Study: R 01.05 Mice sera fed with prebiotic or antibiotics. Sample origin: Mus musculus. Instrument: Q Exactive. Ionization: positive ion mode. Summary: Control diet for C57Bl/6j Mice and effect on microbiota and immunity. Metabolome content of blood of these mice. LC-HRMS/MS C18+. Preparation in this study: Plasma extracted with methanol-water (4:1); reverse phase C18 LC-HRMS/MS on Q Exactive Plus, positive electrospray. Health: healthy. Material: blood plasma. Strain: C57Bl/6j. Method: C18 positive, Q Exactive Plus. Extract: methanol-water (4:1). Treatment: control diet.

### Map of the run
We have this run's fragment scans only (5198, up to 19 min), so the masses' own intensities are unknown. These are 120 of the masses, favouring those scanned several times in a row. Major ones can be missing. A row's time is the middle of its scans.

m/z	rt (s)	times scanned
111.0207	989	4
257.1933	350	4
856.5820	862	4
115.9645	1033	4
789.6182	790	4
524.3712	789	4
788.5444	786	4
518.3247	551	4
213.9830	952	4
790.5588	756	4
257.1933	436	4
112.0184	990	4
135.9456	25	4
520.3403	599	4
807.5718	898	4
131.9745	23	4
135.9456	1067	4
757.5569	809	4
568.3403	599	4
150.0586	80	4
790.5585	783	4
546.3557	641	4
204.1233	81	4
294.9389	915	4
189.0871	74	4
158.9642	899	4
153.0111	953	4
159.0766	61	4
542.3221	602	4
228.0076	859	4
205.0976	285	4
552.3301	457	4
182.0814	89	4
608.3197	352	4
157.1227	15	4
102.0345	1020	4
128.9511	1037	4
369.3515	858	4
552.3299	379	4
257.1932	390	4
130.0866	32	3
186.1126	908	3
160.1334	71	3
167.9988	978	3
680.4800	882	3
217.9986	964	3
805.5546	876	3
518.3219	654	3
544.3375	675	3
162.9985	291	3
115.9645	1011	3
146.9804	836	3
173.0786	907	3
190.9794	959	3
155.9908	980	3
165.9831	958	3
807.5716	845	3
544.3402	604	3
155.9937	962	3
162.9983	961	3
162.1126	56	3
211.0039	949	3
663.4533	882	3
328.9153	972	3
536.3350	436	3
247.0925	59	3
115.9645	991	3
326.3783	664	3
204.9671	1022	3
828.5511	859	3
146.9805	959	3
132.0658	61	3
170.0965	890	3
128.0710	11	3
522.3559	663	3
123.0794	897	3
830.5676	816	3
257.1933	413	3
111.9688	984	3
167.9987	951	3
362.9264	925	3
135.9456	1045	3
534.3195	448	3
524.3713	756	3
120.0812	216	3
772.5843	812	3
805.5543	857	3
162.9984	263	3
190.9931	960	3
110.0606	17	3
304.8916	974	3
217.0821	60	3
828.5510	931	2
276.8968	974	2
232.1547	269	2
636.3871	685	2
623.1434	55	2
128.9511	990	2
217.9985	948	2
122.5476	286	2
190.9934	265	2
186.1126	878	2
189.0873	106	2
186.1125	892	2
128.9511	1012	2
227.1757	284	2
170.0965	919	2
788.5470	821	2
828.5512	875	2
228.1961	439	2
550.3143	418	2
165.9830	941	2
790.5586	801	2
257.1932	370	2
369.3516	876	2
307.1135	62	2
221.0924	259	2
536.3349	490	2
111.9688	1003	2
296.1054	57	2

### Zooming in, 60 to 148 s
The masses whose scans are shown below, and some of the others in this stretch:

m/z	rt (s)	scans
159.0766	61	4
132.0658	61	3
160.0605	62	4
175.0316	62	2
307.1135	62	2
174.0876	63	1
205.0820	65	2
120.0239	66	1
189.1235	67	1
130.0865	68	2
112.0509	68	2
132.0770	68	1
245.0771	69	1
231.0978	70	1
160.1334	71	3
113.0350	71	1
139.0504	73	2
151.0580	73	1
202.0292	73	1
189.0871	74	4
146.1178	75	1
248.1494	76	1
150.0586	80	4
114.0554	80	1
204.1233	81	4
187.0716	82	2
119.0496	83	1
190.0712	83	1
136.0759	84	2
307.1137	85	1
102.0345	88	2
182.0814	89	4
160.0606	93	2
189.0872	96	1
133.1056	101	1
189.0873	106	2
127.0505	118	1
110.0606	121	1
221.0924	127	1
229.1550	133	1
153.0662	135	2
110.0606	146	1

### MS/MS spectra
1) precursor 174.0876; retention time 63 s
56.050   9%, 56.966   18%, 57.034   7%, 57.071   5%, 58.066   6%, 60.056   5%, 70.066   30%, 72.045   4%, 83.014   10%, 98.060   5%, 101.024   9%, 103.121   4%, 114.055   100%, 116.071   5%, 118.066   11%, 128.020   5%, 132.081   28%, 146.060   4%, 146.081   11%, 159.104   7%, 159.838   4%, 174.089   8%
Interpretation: Ion formula C6H12N3O3+; adduct and structure open. (p = 0.99).
Structure candidates for C6H11N3O3 [M+H]+, most likely first:
- 2-oxoarginine, N=C(N)NCCCC(=O)C(=O)O: 0.41
- none of these: 0.59
Peak assignments:
- m/z 174.089 C6H12N3O3+ (precursor)
- m/z 116.071 C5H10NO2+ (CH2N2O lost)
- m/z 114.055 C5H8NO2+ (CH4N2O lost)
- m/z 101.024 C4H5O3+ (C2H7N3 lost)
- m/z 98.060 C5H8NO+ (CH4N2O2 lost)
- m/z 83.014 C4H3O2+ (C2H9N3O lost)
- m/z 72.045 C3H6NO+ (C3H6N2O2 lost)
- m/z 70.066 C4H8N+ (C2H4N2O3 lost)
- m/z 58.066 C3H8N+ (C3H4N2O3 lost)
- m/z 57.071 C4H9+ (C2H3N3O3 lost)
- m/z 57.034 C3H5O+ (C3H7N3O2 lost)
- m/z 56.050 C3H6N+ (C3H6N2O3 lost)

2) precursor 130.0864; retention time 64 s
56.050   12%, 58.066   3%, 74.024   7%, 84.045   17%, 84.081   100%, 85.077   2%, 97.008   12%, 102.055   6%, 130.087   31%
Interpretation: Ion formula C6H12NO2+; adduct and structure open. (p = 1.00). Class: Carboxylic acids and derivatives.
Peak assignments:
- m/z 130.087 C6H12NO2+ (precursor)
- m/z 102.055 C4H8NO2+ (C2H4 lost)
- m/z 84.081 C5H10N+ (CH2O2 lost)
- m/z 84.045 C4H6NO+ (C2H6O lost)
- m/z 74.024 C2H4NO2+ (C4H8 lost)
- m/z 56.050 C3H6N+ (C3H6O2 lost)

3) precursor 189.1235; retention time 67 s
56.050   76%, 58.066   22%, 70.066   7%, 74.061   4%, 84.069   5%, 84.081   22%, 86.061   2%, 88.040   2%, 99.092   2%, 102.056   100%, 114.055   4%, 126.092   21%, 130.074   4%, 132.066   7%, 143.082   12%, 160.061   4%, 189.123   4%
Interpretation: Likely formula C8H16N2O3 ([M+H]+, ion C8H17N2O3+). (p = 0.95). Class: Carboxylic acids and derivatives.
Peak assignments:
- m/z 189.123 C8H17N2O3+ (precursor)
- m/z 143.082 C6H11N2O2+ (C2H6O lost)
- m/z 132.066 C5H10NO3+ (C3H7N lost)
- m/z 126.092 C7H12NO+ (CH5NO2 lost)
- m/z 114.055 C5H8NO2+ (C3H9NO lost)
- m/z 102.056 C4H8NO2+ (C4H9NO lost)
- m/z 84.081 C5H10N+ (C3H7NO3 lost)
- m/z 74.061 C3H8NO+ (C5H9NO2 lost)
- m/z 70.066 C4H8N+ (C4H9NO3 lost)
- m/z 58.066 C3H8N+ (C5H9NO3 lost)
- m/z 56.050 C3H6N+ (C5H11NO3 lost)

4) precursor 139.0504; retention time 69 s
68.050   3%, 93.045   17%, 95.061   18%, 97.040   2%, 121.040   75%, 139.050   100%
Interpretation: Level 2: Urocanic acid | C6H6N2O2 | [M+H]+ | O=C(O)C=Cc1cnc[nH]1 No standard was run, so an isomer is possible. Compound class: Azoles.
Peak assignments:
- m/z 139.050 C6H7N2O2+ (precursor)
- m/z 121.040 C6H5N2O+ (H2O lost)
- m/z 97.040 C4H5N2O+ (C2H2O lost)
- m/z 95.061 C5H7N2+ (CO2 lost)
- m/z 93.045 C5H5N2+ (CH2O2 lost)
- m/z 68.050 C4H6N+ (C2HNO2 lost)

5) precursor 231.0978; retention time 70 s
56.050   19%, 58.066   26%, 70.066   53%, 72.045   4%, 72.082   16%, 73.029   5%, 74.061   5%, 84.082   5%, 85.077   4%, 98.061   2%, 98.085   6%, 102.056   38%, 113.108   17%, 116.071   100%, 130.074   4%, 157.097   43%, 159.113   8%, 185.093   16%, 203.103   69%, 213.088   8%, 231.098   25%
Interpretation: Likely formula C9H14N2O5 ([M+H]+, ion C9H15N2O5+). (p = 0.85). Class: Carboxylic acids and derivatives.
Peak assignments:
- m/z 231.098 C9H15N2O5+ (precursor)
- m/z 213.088 C9H13N2O4+ (H2O lost)
- m/z 203.103 C8H15N2O4+ (CO lost)
- m/z 185.093 C8H13N2O3+ (CH2O2 lost)
- m/z 159.113 C7H15N2O2+ (C2O3 lost)
- m/z 157.097 C7H13N2O2+ (C2H2O3 lost)
- m/z 116.071 C5H10NO2+ (C4H5NO3 lost)
- m/z 113.108 C6H13N2+ (C3H2O5 lost)
- m/z 102.056 C4H8NO2+ (C5H7NO3 lost)
- m/z 85.077 C4H9N2+ (C5H6O5 lost)
- m/z 84.082 C5H10N+ (C4H5NO5 lost)
- m/z 74.061 C3H8NO+ (C6H7NO4 lost)
- m/z 73.029 C3H5O2+ (C6H10N2O3 lost)
- m/z 72.082 C4H10N+ (C5H5NO5 lost)
- m/z 70.066 C4H8N+ (C5H7NO5 lost)
- m/z 58.066 C3H8N+ (C6H7NO5 lost)
- m/z 56.050 C3H6N+ (C6H9NO5 lost)

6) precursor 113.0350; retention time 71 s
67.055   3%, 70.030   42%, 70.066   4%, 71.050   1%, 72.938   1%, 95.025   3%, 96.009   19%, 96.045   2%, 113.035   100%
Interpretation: Likely formula C4H4N2O2 ([M+H]+, ion C4H5N2O2+). (p = 0.98).
Structure candidates for C4H4N2O2 [M+H]+, most likely first:
- Uracil, O=c1cc[nH]c(=O)[nH]1: 0.38
- none of these: 0.62
Peak assignments:
- m/z 113.035 C4H5N2O2+ (precursor)
- m/z 96.009 C4H2NO2+ (NH3 lost)
- m/z 95.025 C4H3N2O+ (H2O lost)
- m/z 70.030 C3H4NO+ (HNCO lost)

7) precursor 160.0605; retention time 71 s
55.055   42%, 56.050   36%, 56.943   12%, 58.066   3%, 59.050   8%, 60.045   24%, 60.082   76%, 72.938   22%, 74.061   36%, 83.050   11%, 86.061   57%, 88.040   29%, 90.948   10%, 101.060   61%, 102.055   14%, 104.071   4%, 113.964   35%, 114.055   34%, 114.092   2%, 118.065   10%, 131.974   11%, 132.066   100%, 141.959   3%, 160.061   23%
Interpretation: Ion formula C6H10NO4+; adduct and structure open. (p = 0.99). Class: Carboxylic acids and derivatives. Possibly formed in the source.
Peak assignments:
- m/z 160.061 C6H10NO4+ (precursor)
- m/z 132.066 C5H10NO3+ (CO lost)
- m/z 114.055 C5H8NO2+ (CH2O2 lost)
- m/z 104.071 C4H10NO2+ (C2O2 lost)
- m/z 102.055 C4H8NO2+ (C2H2O2 lost)
- m/z 101.060 C5H9O2+ (CHNO2 lost)
- m/z 88.040 C3H6NO2+ (C3H4O2 lost)
- m/z 86.061 C4H8NO+ (C2H2O3 lost)
- m/z 83.050 C5H7O+ (CH3NO3 lost)
- m/z 74.061 C3H8NO+ (C3H2O3 lost)
- m/z 60.082 C3H10N+ (C3O4 lost)
- m/z 60.045 C2H6NO+ (C4H4O3 lost)
- m/z 59.050 C3H7O+ (C3H3NO3 lost)
- m/z 56.050 C3H6N+ (C3H4O4 lost)
- m/z 55.055 C4H7+ (C2H3NO4 lost)

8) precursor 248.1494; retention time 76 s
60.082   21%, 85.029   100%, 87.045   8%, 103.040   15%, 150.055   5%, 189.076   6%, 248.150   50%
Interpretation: [M+H]+ of CAR 4:0;O, C11H21NO5 (rule-based lipid annotation). Only the carbons, unsaturation and extra oxygens of the chain are known.
Peak assignments:
- m/z 248.150 C11H22NO5+ (precursor)
- m/z 189.076 C8H13O5+ (C3H9N lost)
- m/z 150.055 C8H8NO2+
- m/z 103.040 C4H7O3+ (C7H15NO2 lost)
- m/z 87.045 C4H7O2+ (C7H15NO3 lost)
- m/z 85.029 C4H5O2+ (C7H17NO3 lost)
- m/z 60.082 C3H10N+ (C8H12O5 lost)

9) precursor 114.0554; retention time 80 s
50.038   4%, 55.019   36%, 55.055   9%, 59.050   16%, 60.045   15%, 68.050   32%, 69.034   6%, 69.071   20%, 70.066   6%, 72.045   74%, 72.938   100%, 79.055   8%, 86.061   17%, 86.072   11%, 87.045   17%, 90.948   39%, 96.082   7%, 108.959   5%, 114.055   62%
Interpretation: Ion formula C5H8NO2+; adduct and structure open. Possibly formed in the source. (p = 1.00).
Peak assignments:
- m/z 114.055 C5H8NO2+ (precursor)
- m/z 87.045 C4H7O2+ (HCN lost)
- m/z 86.061 C4H8NO+ (CO lost)
- m/z 72.045 C3H6NO+ (C2H2O lost)
- m/z 70.066 C4H8N+ (CO2 lost)
- m/z 69.034 C4H5O+ (CH3NO lost)
- m/z 68.050 C4H6N+ (CH2O2 lost)
- m/z 60.045 C2H6NO+ (C3H2O lost)
- m/z 59.050 C3H7O+ (C2HNO lost)
- m/z 55.055 C4H7+ (CHNO2 lost)
- m/z 55.019 C3H3O+ (C2H5NO lost)

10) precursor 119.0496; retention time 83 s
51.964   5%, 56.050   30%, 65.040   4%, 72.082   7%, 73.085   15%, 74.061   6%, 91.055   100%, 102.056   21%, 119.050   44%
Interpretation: Ion formula C8H7O+; adduct and structure open. Possibly formed in the source. (p = 0.99).
Peak assignments:
- m/z 119.050 C8H7O+ (precursor)
- m/z 91.055 C7H7+ (CO lost)
- m/z 65.040 C5H5+ (C3H2O lost)

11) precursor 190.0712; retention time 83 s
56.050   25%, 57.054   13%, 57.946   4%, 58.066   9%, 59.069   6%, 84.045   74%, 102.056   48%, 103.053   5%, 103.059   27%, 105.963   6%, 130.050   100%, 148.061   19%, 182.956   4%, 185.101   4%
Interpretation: [M+H]+ of C7H11NO5, probably N-acetyl-dl-glutamic acid, CC(=O)NC(CCC(=O)O)C(=O)O. (p = 0.84). Class: Carboxylic acids and derivatives.
Structure candidates for C7H11NO5 [M+H]+, most likely first:
- N-acetyl-dl-glutamic acid, CC(=O)NC(CCC(=O)O)C(=O)O: 0.84
- none of these: 0.16
Peak assignments:
- m/z 148.061 C5H10NO4+ (C2H2O lost)
- m/z 130.050 C5H8NO3+ (C2H4O2 lost)
- m/z 102.056 C4H8NO2+ (C3H4O3 lost)
- m/z 84.045 C4H6NO+ (C3H6O4 lost)
- m/z 58.066 C3H8N+ (C4H4O5 lost)
- m/z 56.050 C3H6N+ (C4H6O5 lost)

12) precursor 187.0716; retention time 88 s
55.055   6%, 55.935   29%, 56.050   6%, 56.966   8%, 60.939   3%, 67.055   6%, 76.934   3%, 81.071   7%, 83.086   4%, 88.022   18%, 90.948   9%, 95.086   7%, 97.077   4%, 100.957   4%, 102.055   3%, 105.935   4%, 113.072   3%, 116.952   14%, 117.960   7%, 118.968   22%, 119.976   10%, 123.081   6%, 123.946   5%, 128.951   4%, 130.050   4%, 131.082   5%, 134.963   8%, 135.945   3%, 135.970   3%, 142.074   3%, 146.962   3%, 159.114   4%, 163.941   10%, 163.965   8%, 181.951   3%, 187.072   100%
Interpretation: Ion formula C7H11N2O4+; adduct and structure open. This scan alone may not settle the call.

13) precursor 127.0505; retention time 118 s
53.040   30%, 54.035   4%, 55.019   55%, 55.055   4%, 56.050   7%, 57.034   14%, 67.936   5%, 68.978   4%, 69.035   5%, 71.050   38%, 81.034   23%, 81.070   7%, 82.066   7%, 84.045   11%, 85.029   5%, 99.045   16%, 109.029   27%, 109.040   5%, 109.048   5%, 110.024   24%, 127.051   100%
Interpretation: Ion formula C5H7N2O2+; adduct and structure open. (p = 1.00).
Peak assignments:
- m/z 127.051 C5H7N2O2+ (precursor)
- m/z 110.024 C5H4NO2+ (NH3 lost)
- m/z 109.040 C5H5N2O+ (H2O lost)
- m/z 85.029 C4H5O2+ (CH2N2 lost)
- m/z 84.045 C4H6NO+ (HNCO lost)
- m/z 71.050 C4H7O+ (CN2O lost)
- m/z 69.035 C4H5O+ (CH2N2O lost)
- m/z 57.034 C3H5O+ (C2H2N2O lost)
- m/z 56.050 C3H6N+ (C2HNO2 lost)
- m/z 55.055 C4H7+ (CN2O2 lost)
- m/z 55.019 C3H3O+ (C2H4N2O lost)
- m/z 54.035 C3H4N+ (C2H3NO2 lost)
- m/z 53.040 C4H5+ (CH2N2O2 lost)

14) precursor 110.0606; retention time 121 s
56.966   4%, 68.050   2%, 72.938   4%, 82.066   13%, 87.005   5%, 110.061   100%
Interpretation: Best ion formula, uncertain: C6H8NO+. This scan alone may not settle the call. (p = 0.90).
Peak assignments:
- m/z 110.061 C6H8NO+ (precursor)
- m/z 82.066 C5H8N+ (CO lost)
- m/z 68.050 C4H6N+ (C2H2O lost)

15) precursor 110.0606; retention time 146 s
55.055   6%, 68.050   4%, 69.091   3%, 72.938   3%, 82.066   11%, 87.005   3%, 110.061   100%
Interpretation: Ion formula C6H8NO+; adduct and structure open. (p = 0.92).
Peak assignments:
- m/z 110.061 C6H8NO+ (precursor)
- m/z 82.066 C5H8N+ (CO lost)
- m/z 68.050 C4H6N+ (C2H2O lost)
- m/z 55.055 C4H7+ (C2HNO lost)

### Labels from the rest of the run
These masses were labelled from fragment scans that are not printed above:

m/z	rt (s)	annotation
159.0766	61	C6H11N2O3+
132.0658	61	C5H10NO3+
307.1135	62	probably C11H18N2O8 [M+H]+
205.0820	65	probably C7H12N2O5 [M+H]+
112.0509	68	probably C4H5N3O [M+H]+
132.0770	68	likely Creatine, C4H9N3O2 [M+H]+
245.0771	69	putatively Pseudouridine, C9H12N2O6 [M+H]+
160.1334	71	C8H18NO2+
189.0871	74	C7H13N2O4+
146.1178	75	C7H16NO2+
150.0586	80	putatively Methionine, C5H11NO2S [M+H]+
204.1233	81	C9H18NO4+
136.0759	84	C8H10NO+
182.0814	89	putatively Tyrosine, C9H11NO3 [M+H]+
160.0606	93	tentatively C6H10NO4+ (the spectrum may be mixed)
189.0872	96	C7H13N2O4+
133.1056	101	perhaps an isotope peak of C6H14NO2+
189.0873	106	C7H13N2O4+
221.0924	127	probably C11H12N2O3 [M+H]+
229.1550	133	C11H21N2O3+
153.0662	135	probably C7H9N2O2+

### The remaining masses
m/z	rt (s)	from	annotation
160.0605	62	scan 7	C6H10NO4+
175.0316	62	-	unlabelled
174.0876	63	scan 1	C6H12N3O3+
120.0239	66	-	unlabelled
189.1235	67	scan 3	probably C8H16N2O3 [M+H]+
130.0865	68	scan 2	C6H12NO2+
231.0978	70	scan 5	probably C9H14N2O5 [M+H]+
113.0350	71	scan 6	probably C4H4N2O2 [M+H]+
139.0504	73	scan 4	putatively Urocanic acid, C6H6N2O2 [M+H]+
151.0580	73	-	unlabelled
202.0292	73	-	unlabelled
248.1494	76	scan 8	CAR 4:0;O, C11H21NO5 [M+H]+
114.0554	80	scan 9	C5H8NO2+
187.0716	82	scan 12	probably C7H11N2O4+
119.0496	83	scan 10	C8H7O+
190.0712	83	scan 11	likely N-acetyl-dl-glutamic acid, C7H11NO5 [M+H]+
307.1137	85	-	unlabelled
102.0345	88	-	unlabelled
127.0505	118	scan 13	C5H7N2O2+
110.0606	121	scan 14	tentatively C6H8NO+
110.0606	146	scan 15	C6H8NO+